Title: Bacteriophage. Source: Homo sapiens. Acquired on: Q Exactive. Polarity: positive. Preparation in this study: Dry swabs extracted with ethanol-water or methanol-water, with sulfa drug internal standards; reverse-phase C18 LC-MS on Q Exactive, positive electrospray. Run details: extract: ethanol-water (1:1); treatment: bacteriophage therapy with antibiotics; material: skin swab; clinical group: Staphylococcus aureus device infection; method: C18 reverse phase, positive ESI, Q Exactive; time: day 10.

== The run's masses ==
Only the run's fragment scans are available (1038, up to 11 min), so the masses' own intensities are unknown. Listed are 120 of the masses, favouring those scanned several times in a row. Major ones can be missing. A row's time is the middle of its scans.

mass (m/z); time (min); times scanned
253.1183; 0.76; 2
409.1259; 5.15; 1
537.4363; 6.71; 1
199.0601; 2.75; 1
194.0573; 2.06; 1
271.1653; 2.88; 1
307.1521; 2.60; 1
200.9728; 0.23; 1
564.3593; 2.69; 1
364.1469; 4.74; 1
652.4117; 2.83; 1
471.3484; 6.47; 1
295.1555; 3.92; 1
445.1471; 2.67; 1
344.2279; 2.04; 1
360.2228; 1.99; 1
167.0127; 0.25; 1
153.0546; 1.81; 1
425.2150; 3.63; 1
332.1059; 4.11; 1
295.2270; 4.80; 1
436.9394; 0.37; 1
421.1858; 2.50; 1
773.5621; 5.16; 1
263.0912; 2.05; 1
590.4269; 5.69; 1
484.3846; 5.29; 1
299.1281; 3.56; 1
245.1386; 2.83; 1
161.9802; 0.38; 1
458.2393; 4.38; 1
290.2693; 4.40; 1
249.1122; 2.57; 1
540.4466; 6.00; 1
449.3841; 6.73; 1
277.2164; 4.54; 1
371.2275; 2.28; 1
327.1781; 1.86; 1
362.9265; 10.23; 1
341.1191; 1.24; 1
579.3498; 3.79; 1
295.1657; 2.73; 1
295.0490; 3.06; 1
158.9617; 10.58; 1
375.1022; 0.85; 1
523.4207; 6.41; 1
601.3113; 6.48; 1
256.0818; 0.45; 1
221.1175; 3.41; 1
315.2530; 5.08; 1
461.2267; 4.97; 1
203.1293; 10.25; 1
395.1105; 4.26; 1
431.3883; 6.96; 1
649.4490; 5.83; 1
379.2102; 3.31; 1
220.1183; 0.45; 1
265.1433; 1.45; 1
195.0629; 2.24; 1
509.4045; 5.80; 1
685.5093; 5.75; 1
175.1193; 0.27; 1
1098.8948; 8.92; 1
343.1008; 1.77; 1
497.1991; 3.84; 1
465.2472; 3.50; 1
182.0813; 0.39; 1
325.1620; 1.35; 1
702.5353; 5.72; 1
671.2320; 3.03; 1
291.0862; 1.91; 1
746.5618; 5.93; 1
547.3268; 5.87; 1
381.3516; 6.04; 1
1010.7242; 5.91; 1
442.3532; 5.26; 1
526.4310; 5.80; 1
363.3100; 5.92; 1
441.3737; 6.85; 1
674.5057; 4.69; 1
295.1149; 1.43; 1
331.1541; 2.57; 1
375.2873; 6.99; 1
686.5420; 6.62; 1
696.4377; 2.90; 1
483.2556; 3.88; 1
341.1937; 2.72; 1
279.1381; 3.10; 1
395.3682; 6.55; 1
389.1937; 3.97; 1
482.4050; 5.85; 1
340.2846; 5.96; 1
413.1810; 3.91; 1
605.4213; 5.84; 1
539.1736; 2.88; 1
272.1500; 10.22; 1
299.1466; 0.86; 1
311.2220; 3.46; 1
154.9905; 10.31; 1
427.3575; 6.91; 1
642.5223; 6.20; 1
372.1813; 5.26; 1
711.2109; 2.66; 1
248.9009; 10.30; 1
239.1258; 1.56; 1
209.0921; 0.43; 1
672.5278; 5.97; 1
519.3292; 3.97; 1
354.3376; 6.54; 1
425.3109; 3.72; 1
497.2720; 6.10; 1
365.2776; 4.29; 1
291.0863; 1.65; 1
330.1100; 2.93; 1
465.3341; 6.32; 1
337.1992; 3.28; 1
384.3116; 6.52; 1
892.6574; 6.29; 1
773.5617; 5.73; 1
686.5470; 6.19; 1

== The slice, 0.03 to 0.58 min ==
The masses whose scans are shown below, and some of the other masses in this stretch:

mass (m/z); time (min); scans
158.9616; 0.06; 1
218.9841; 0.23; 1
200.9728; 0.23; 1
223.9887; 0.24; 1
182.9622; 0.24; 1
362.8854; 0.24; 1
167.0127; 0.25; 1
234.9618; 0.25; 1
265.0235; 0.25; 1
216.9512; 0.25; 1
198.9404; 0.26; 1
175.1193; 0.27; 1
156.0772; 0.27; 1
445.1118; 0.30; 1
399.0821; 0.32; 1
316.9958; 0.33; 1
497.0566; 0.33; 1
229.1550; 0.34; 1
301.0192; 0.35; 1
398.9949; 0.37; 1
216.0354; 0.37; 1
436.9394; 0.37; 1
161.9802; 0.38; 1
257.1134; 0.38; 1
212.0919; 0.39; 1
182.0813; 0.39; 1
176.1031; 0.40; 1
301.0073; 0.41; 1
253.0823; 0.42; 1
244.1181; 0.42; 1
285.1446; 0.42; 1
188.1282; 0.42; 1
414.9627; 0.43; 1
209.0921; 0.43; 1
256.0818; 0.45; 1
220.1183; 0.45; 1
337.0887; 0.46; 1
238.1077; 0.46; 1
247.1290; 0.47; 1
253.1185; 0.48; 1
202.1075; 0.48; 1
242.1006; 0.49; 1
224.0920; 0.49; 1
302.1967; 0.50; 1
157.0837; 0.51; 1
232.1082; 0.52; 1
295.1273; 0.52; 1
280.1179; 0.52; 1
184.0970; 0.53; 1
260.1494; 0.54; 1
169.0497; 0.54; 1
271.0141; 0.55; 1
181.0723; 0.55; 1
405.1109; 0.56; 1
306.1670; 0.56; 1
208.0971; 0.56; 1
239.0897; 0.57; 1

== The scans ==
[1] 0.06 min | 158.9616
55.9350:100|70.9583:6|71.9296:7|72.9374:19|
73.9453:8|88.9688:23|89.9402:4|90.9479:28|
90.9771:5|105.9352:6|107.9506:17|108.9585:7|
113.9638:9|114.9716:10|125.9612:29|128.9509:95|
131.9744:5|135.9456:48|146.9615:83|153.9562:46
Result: Likely salt cluster ion. (p = 0.80)

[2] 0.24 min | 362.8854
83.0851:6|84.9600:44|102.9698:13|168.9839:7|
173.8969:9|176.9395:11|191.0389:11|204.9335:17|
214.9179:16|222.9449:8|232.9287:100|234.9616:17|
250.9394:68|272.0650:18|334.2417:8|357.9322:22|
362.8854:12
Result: Likely inorganic or metal-containing ion. (p = 0.80)

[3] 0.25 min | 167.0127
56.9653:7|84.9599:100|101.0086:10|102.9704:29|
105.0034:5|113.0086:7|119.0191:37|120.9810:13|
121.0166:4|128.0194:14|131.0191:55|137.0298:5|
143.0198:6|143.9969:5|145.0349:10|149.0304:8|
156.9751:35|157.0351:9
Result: Likely metal adduct ion. (p = 0.66)

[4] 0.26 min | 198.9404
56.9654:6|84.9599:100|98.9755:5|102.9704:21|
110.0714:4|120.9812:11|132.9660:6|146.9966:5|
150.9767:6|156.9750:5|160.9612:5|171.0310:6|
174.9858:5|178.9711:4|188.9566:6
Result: Likely inorganic or metal-containing ion. (p = 0.80)

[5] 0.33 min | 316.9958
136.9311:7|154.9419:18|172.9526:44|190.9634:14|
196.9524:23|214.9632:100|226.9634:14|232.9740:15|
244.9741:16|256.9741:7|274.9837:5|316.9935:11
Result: Likely inorganic or metal-containing ion. (p = 0.80)

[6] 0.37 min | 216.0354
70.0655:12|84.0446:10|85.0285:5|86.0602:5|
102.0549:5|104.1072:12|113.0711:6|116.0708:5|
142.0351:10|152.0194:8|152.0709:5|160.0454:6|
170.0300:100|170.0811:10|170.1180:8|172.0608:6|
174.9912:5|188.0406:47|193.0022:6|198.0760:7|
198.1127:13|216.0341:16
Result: Precursor loses CO to 188.0406, CH2O2 to 170.0300, C2H2O3 to 142.0351.

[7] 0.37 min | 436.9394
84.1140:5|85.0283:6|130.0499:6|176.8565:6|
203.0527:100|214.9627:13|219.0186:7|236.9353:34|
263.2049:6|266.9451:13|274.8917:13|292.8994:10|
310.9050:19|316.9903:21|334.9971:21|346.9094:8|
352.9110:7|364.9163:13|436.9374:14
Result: Low-mass fragments fit 130.0499 C5H8NO3+, 85.0283 C4H5O2+.

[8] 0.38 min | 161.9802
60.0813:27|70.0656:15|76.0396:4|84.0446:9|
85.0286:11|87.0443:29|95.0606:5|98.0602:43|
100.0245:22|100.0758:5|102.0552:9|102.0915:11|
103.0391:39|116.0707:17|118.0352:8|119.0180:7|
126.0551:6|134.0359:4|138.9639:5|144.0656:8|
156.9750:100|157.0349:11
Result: Not annotated.

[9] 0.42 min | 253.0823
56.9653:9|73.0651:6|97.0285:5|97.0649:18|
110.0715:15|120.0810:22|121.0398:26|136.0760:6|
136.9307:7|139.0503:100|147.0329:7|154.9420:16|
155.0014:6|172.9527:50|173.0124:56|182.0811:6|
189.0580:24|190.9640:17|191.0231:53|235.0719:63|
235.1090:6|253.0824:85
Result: Composition C11H13N2O5+; not identified further. A better scan would help confirm this.

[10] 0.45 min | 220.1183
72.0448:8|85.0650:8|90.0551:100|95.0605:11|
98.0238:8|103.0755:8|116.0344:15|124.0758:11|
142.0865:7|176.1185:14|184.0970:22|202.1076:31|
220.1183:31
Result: pantothenic acid, C9H17NO5, [M+H]+, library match (level 2). SMILES C(C)(C)(CO)C(O)C(=O)NCCC(=O)O Isomers are not excluded.
Assigned peaks:
220.1183 = C9H18NO5+ (precursor)
202.1076 = C9H16NO4+
184.0970 = C9H14NO3+
142.0865 = C7H12NO2+
124.0758 = C7H10NO+
116.0344 = C4H6NO3+ (*C(=O)NCCC(=O)O)
103.0755 = C5H11O2+ (*C(O)C(C)(C)CO)
98.0238 = C4H4NO2+
90.0551 = C3H8NO2+
85.0650 = C5H9O+
72.0448 = C3H6NO+

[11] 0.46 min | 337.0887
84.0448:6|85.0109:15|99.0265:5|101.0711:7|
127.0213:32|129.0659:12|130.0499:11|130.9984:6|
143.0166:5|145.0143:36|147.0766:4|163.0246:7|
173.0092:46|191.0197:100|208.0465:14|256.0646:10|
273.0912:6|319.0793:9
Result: Ion C12H21N2O5S2+, likely [M+H]+ of C12H20N2O5S2; structure open. (p = 0.74).
Assigned peaks:
319.0793 = C12H19N2O4S2+
273.0912 = C11H17N2O4S+
256.0646 = C11H14NO4S+
208.0465 = C7H14NO2S2+
191.0197 = C7H11O2S2+
173.0092 = C7H9OS2+
163.0246 = C6H11OS2+
147.0766 = C5H11N2O3+
143.0166 = C6H7O2S+
130.0499 = C5H8NO3+
129.0659 = C5H9N2O2+
127.0213 = C6H7OS+
101.0711 = C4H9N2O+
99.0265 = C5H7S+
85.0109 = C4H5S+
84.0448 = C4H6NO+

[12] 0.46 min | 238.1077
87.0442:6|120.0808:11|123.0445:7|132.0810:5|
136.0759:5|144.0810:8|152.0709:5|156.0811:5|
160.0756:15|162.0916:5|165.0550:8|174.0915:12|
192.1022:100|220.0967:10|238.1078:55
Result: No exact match. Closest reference: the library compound, O=C(O)C(Cc1ccc(O)cc1)NCC(O)CO ([M+H]+ 256.1179), shifted by -18.0106 (-H2O). That gives C12H16NO4+. Treat the relationship as a lead only.
Assigned peaks:
238.1078 = C12H16NO4+ (precursor)
220.0967 = C12H14NO3+
192.1022 = C11H14NO2+
174.0915 = C11H12NO+
165.0550 = C9H9O3+
162.0916 = C10H12NO+
156.0811 = C11H10N+
144.0810 = C10H10N+
136.0759 = C8H10NO+
132.0810 = C9H10N+
123.0445 = C7H7O2+

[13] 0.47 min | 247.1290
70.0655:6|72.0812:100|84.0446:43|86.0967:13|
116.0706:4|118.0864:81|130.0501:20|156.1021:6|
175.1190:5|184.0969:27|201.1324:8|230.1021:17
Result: Tentatively gamma-glutamylvaline, CC(C)C(NC(=O)CCC(N)C(=O)O)C(=O)O (C10H18N2O5, [M+H]+). (p = 0.69).
Assigned peaks:
230.1021 = C10H16NO5+
184.0969 = C9H14NO3+
156.1021 = C8H14NO2+
130.0501 = C5H8NO3+
118.0864 = C5H12NO2+
116.0706 = C5H10NO2+
86.0967 = C5H12N+
84.0446 = C4H6NO+
72.0812 = C4H10N+
70.0655 = C4H8N+
Chance of each structure for C10H18N2O5 [M+H]+:
gamma-glutamylvaline, CC(C)C(NC(=O)CCC(N)C(=O)O)C(=O)O, p=0.69
2-amino-5-[[(1S)-1-carboxybutyl]amino]-5-oxopentanoic acid, CCCC(NC(=O)CCC(N)C(=O)O)C(=O)O, p=0.04
other, p=0.27

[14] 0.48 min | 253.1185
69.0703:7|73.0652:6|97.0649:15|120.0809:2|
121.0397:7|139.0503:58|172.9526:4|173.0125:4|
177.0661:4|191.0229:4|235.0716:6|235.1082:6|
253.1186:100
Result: Composition C12H17N2O4+; not identified further. (p = 0.96).
Assigned peaks:
253.1186 = C12H17N2O4+ (precursor)
235.1082 = C12H15N2O3+
177.0661 = C9H9N2O2+
139.0503 = C6H7N2O2+
121.0397 = C6H5N2O+
120.0809 = C8H10N+
97.0649 = C6H9O+
73.0652 = C4H9O+
69.0703 = C5H9+

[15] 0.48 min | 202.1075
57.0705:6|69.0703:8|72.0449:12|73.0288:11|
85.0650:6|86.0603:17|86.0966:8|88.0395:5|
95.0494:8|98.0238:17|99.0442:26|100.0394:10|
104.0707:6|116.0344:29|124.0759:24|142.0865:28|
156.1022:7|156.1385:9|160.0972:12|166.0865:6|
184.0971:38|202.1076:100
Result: Comes out with scan 10, and the two masses fit one molecule, C9H17NO5, as [M+H]+ there and [M+H-H2O]+ here. So this ion is probably C9H16NO4+.
Assigned peaks:
202.1076 = C9H16NO4+ (precursor)
184.0971 = C9H14NO3+
166.0865 = C9H12NO2+
160.0972 = C7H14NO3+
156.1022 = C8H14NO2+
142.0865 = C7H12NO2+
124.0759 = C7H10NO+
116.0344 = C4H6NO3+
104.0707 = C4H10NO2+
100.0394 = C4H6NO2+
99.0442 = C5H7O2+
98.0238 = C4H4NO2+
95.0494 = C6H7O+
88.0395 = C3H6NO2+
86.0966 = C5H12N+
86.0603 = C4H8NO+
85.0650 = C5H9O+
73.0288 = C3H5O2+
72.0449 = C3H6NO+
69.0703 = C5H9+
57.0705 = C4H9+

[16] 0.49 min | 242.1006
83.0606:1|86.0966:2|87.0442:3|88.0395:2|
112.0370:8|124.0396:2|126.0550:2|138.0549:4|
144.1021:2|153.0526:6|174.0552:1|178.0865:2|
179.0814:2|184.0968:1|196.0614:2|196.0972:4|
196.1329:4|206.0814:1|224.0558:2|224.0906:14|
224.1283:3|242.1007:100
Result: Comes out with scan 10, and together they fit one molecule, C9H17NO5, as [M+H]+ there and [M+Na]+ here. That would make the ion C9H17NNaO5+.

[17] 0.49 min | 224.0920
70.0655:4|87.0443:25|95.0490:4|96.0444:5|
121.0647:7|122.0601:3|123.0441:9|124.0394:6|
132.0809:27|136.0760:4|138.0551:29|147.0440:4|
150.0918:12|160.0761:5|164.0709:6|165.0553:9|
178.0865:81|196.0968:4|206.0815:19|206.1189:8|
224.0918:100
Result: Composition C11H14NO4+; not identified further. (p = 1.00).
Assigned peaks:
224.0918 = C11H14NO4+ (precursor)
206.0815 = C11H12NO3+
196.0968 = C10H14NO3+
178.0865 = C10H12NO2+
165.0553 = C9H9O3+
164.0709 = C9H10NO2+
160.0761 = C10H10NO+
150.0918 = C9H12NO+
147.0440 = C9H7O2+
138.0551 = C7H8NO2+
136.0760 = C8H10NO+
132.0809 = C9H10N+
124.0394 = C6H6NO2+
123.0441 = C7H7O2+
122.0601 = C7H8NO+
121.0647 = C8H9O+
96.0444 = C5H6NO+
95.0490 = C6H7O+
87.0443 = C4H7O2+
70.0655 = C4H8N+

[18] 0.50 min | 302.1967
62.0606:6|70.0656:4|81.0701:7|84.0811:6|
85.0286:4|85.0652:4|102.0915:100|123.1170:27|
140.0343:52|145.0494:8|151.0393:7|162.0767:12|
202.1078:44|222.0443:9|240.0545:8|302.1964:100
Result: Ion C15H28NO5+, likely [M+H]+ of C15H27NO5; structure open. (p = 0.95).
Assigned peaks:
302.1964 = C15H28NO5+ (precursor)
202.1078 = C9H16NO4+
162.0767 = C6H12NO4+
151.0393 = C8H7O3+
145.0494 = C6H9O4+
140.0343 = C6H6NO3+
123.1170 = C9H15+
102.0915 = C5H12NO+
85.0652 = C5H9O+
85.0286 = C4H5O2+
84.0811 = C5H10N+
81.0701 = C6H9+
70.0656 = C4H8N+
62.0606 = C2H8NO+

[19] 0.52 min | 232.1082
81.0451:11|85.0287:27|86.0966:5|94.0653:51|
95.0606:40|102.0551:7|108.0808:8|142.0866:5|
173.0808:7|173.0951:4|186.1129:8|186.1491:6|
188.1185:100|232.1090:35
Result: Composition C12H14N3O2+; not identified further. (p = 0.98).
Assigned peaks:
232.1090 = C12H14N3O2+ (precursor)
188.1185 = C11H14N3+
108.0808 = C7H10N+
102.0551 = C4H8NO2+
95.0606 = C5H7N2+
94.0653 = C6H8N+
85.0287 = C4H5O2+
81.0451 = C4H5N2+

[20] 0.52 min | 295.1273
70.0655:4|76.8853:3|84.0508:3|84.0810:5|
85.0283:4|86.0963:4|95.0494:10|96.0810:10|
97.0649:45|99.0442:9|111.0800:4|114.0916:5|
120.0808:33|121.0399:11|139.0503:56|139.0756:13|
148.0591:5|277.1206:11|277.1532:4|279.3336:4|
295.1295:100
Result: Ion C14H19N2O5+, likely [M+H]+ of C14H18N2O5; structure open. (p = 0.75).
Assigned peaks:
295.1295 = C14H19N2O5+ (precursor)
139.0756 = C8H11O2+
139.0503 = C6H7N2O2+
121.0399 = C6H5N2O+
120.0808 = C8H10N+
114.0916 = C6H12NO+
111.0800 = C7H11O+
99.0442 = C5H7O2+
97.0649 = C6H9O+
96.0810 = C6H10N+
95.0494 = C6H7O+
86.0963 = C5H12N+
85.0283 = C4H5O2+
84.0810 = C5H10N+
70.0655 = C4H8N+

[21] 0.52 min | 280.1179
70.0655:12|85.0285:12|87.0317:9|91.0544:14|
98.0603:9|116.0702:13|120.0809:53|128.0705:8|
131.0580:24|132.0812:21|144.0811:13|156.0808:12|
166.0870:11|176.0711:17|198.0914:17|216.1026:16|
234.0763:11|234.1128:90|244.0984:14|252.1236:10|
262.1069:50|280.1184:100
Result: Composition C14H18NO5+; not identified further. (p = 0.99). Likely class: Carboxylic acids and derivatives.
Assigned peaks:
280.1184 = C14H18NO5+ (precursor)
262.1069 = C14H16NO4+
252.1236 = C13H18NO4+
234.1128 = C13H16NO3+
234.0763 = C12H12NO4+
216.1026 = C13H14NO2+
198.0914 = C13H12NO+
176.0711 = C10H10NO2+
166.0870 = C9H12NO2+
156.0808 = C11H10N+
144.0811 = C10H10N+
132.0812 = C9H10N+
128.0705 = C6H10NO2+
120.0809 = C8H10N+
116.0702 = C5H10NO2+
98.0603 = C5H8NO+
91.0544 = C7H7+
85.0285 = C4H5O2+
70.0655 = C4H8N+
Chance of each structure for C14H19NO6 [M+H-H2O]+:
O=C(O)C(Cc1ccccc1)NCC(=O)C(O)C(O)CO, p=0.27
O=C(O)C(Cc1ccccc1)NCC1(O)OCC(O)C1O, p=0.11
other, p=0.62

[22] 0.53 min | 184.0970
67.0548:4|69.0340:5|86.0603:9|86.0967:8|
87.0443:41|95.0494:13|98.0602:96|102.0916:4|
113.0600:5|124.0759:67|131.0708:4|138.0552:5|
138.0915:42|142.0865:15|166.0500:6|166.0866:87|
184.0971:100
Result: Appears at about the same time as scan 10, and together they fit one molecule, C9H17NO5, as [M+H]+ there and [M+H-2H2O]+ here. The ion is then C9H14NO3+.
Assigned peaks:
184.0971 = C9H14NO3+ (precursor)
166.0866 = C9H12NO2+
142.0865 = C7H12NO2+
138.0915 = C8H12NO+
138.0552 = C7H8NO2+
131.0708 = C6H11O3+
124.0759 = C7H10NO+
113.0600 = C6H9O2+
102.0916 = C5H12NO+
98.0602 = C5H8NO+
95.0494 = C6H7O+
87.0443 = C4H7O2+
86.0967 = C5H12N+
86.0603 = C4H8NO+
69.0340 = C4H5O+
67.0548 = C5H7+

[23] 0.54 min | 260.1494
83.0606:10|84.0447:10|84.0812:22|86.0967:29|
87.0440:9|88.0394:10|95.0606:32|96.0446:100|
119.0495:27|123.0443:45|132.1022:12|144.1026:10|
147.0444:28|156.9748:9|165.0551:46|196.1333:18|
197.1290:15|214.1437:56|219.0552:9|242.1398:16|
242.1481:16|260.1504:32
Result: Composition C12H22NO5+; not identified further. (p = 0.99). Likely class: Carboxylic acids and derivatives.
Assigned peaks:
260.1504 = C12H22NO5+ (precursor)
242.1398 = C12H20NO4+
214.1437 = C11H20NO3+
196.1333 = C11H18NO2+
165.0551 = C9H9O3+
147.0444 = C9H7O2+
144.1026 = C7H14NO2+
132.1022 = C6H14NO2+
123.0443 = C7H7O2+
119.0495 = C8H7O+
96.0446 = C5H6NO+
88.0394 = C3H6NO2+
87.0440 = C4H7O2+
86.0967 = C5H12N+
84.0812 = C5H10N+
84.0447 = C4H6NO+

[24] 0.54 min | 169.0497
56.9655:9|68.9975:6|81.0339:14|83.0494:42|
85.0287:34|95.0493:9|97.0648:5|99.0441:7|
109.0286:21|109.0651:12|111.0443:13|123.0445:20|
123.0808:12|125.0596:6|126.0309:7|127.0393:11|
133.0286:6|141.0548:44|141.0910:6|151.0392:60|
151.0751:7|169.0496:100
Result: Composition C8H9O4+; not identified further. (p = 1.00).
Assigned peaks:
169.0496 = C8H9O4+ (precursor)
151.0392 = C8H7O3+
141.0548 = C7H9O3+
133.0286 = C8H5O2+
127.0393 = C6H7O3+
126.0309 = C6H6O3+•
125.0596 = C7H9O2+
123.0445 = C7H7O2+
111.0443 = C6H7O2+
109.0286 = C6H5O2+
99.0441 = C5H7O2+
97.0648 = C6H9O+
95.0493 = C6H7O+
85.0287 = C4H5O2+
83.0494 = C5H7O+
81.0339 = C5H5O+
68.9975 = C3HO2+

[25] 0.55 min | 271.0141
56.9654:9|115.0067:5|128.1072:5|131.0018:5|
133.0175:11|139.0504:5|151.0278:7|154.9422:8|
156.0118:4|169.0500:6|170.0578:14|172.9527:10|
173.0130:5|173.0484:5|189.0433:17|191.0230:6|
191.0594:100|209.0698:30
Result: Low-mass fragments fit 139.0504 C6H7N2O2+.

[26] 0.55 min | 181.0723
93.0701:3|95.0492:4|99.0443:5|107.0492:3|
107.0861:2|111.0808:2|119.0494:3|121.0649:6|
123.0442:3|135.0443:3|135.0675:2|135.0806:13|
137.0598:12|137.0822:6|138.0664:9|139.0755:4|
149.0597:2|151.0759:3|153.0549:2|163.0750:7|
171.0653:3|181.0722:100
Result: Ion C7H9N4O2+, likely [M+H]+ of C7H8N4O2; structure open.

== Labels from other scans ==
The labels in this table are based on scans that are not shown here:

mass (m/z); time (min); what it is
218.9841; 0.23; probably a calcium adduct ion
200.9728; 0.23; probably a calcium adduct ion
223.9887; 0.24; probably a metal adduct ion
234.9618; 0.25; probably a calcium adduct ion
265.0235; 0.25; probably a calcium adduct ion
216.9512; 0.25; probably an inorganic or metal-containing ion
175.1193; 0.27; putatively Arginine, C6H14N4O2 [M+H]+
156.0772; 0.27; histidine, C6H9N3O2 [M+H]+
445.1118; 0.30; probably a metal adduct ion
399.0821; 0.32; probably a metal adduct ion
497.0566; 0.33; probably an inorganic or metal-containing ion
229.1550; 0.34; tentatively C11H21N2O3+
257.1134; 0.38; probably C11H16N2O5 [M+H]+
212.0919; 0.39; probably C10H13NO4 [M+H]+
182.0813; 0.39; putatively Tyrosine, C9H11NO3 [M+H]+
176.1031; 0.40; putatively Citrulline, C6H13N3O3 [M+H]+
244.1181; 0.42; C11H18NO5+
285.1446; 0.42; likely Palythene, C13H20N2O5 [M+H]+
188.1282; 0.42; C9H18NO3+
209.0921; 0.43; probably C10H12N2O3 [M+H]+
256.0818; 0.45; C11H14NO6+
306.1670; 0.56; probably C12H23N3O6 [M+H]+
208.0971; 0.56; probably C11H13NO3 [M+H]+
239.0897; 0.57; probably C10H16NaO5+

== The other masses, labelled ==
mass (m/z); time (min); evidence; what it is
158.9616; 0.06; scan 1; probably a salt cluster ion
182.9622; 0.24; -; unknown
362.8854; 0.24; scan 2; probably an inorganic or metal-containing ion
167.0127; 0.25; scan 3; probably a metal adduct ion
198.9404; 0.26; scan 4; probably an inorganic or metal-containing ion
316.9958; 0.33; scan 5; probably an inorganic or metal-containing ion
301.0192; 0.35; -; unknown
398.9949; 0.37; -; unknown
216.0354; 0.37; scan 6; unknown
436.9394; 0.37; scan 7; unknown
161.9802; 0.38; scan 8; unknown
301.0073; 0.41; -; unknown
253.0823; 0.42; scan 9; probably C11H13N2O5+
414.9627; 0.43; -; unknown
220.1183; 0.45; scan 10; putatively pantothenic acid, C9H17NO5 [M+H]+
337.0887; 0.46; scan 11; probably C12H20N2O5S2 [M+H]+
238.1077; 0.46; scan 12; C12H16NO4+
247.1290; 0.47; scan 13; tentatively gamma-glutamylvaline, C10H18N2O5 [M+H]+
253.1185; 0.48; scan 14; C12H17N2O4+
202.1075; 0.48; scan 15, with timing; probably [M+H-H2O]+ of the molecule that gives 220.1183 (putatively pantothenic acid)
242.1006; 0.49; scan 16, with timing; probably [M+Na]+ of the molecule that gives 220.1183 (putatively pantothenic acid)
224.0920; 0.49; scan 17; C11H14NO4+
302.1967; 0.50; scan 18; probably C15H27NO5 [M+H]+
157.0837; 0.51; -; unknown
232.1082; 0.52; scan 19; C12H14N3O2+
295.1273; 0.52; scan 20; probably C14H18N2O5 [M+H]+
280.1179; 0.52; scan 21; C14H18NO5+
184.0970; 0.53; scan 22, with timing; probably [M+H-2H2O]+ of the molecule that gives 220.1183 (putatively pantothenic acid)
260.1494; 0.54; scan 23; C12H22NO5+
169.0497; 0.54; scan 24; C8H9O4+
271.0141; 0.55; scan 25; unknown
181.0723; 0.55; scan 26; probably C7H8N4O2 [M+H]+
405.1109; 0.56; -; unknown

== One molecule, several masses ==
- At 0.45 min, 4 masses probably come from one molecule, putatively pantothenic acid (C9H17NO5): 220.1183 [M+H]+, 242.1006 [M+Na]+, 202.1075 [M+H-H2O]+ and 184.0970 [M+H-2H2O]+.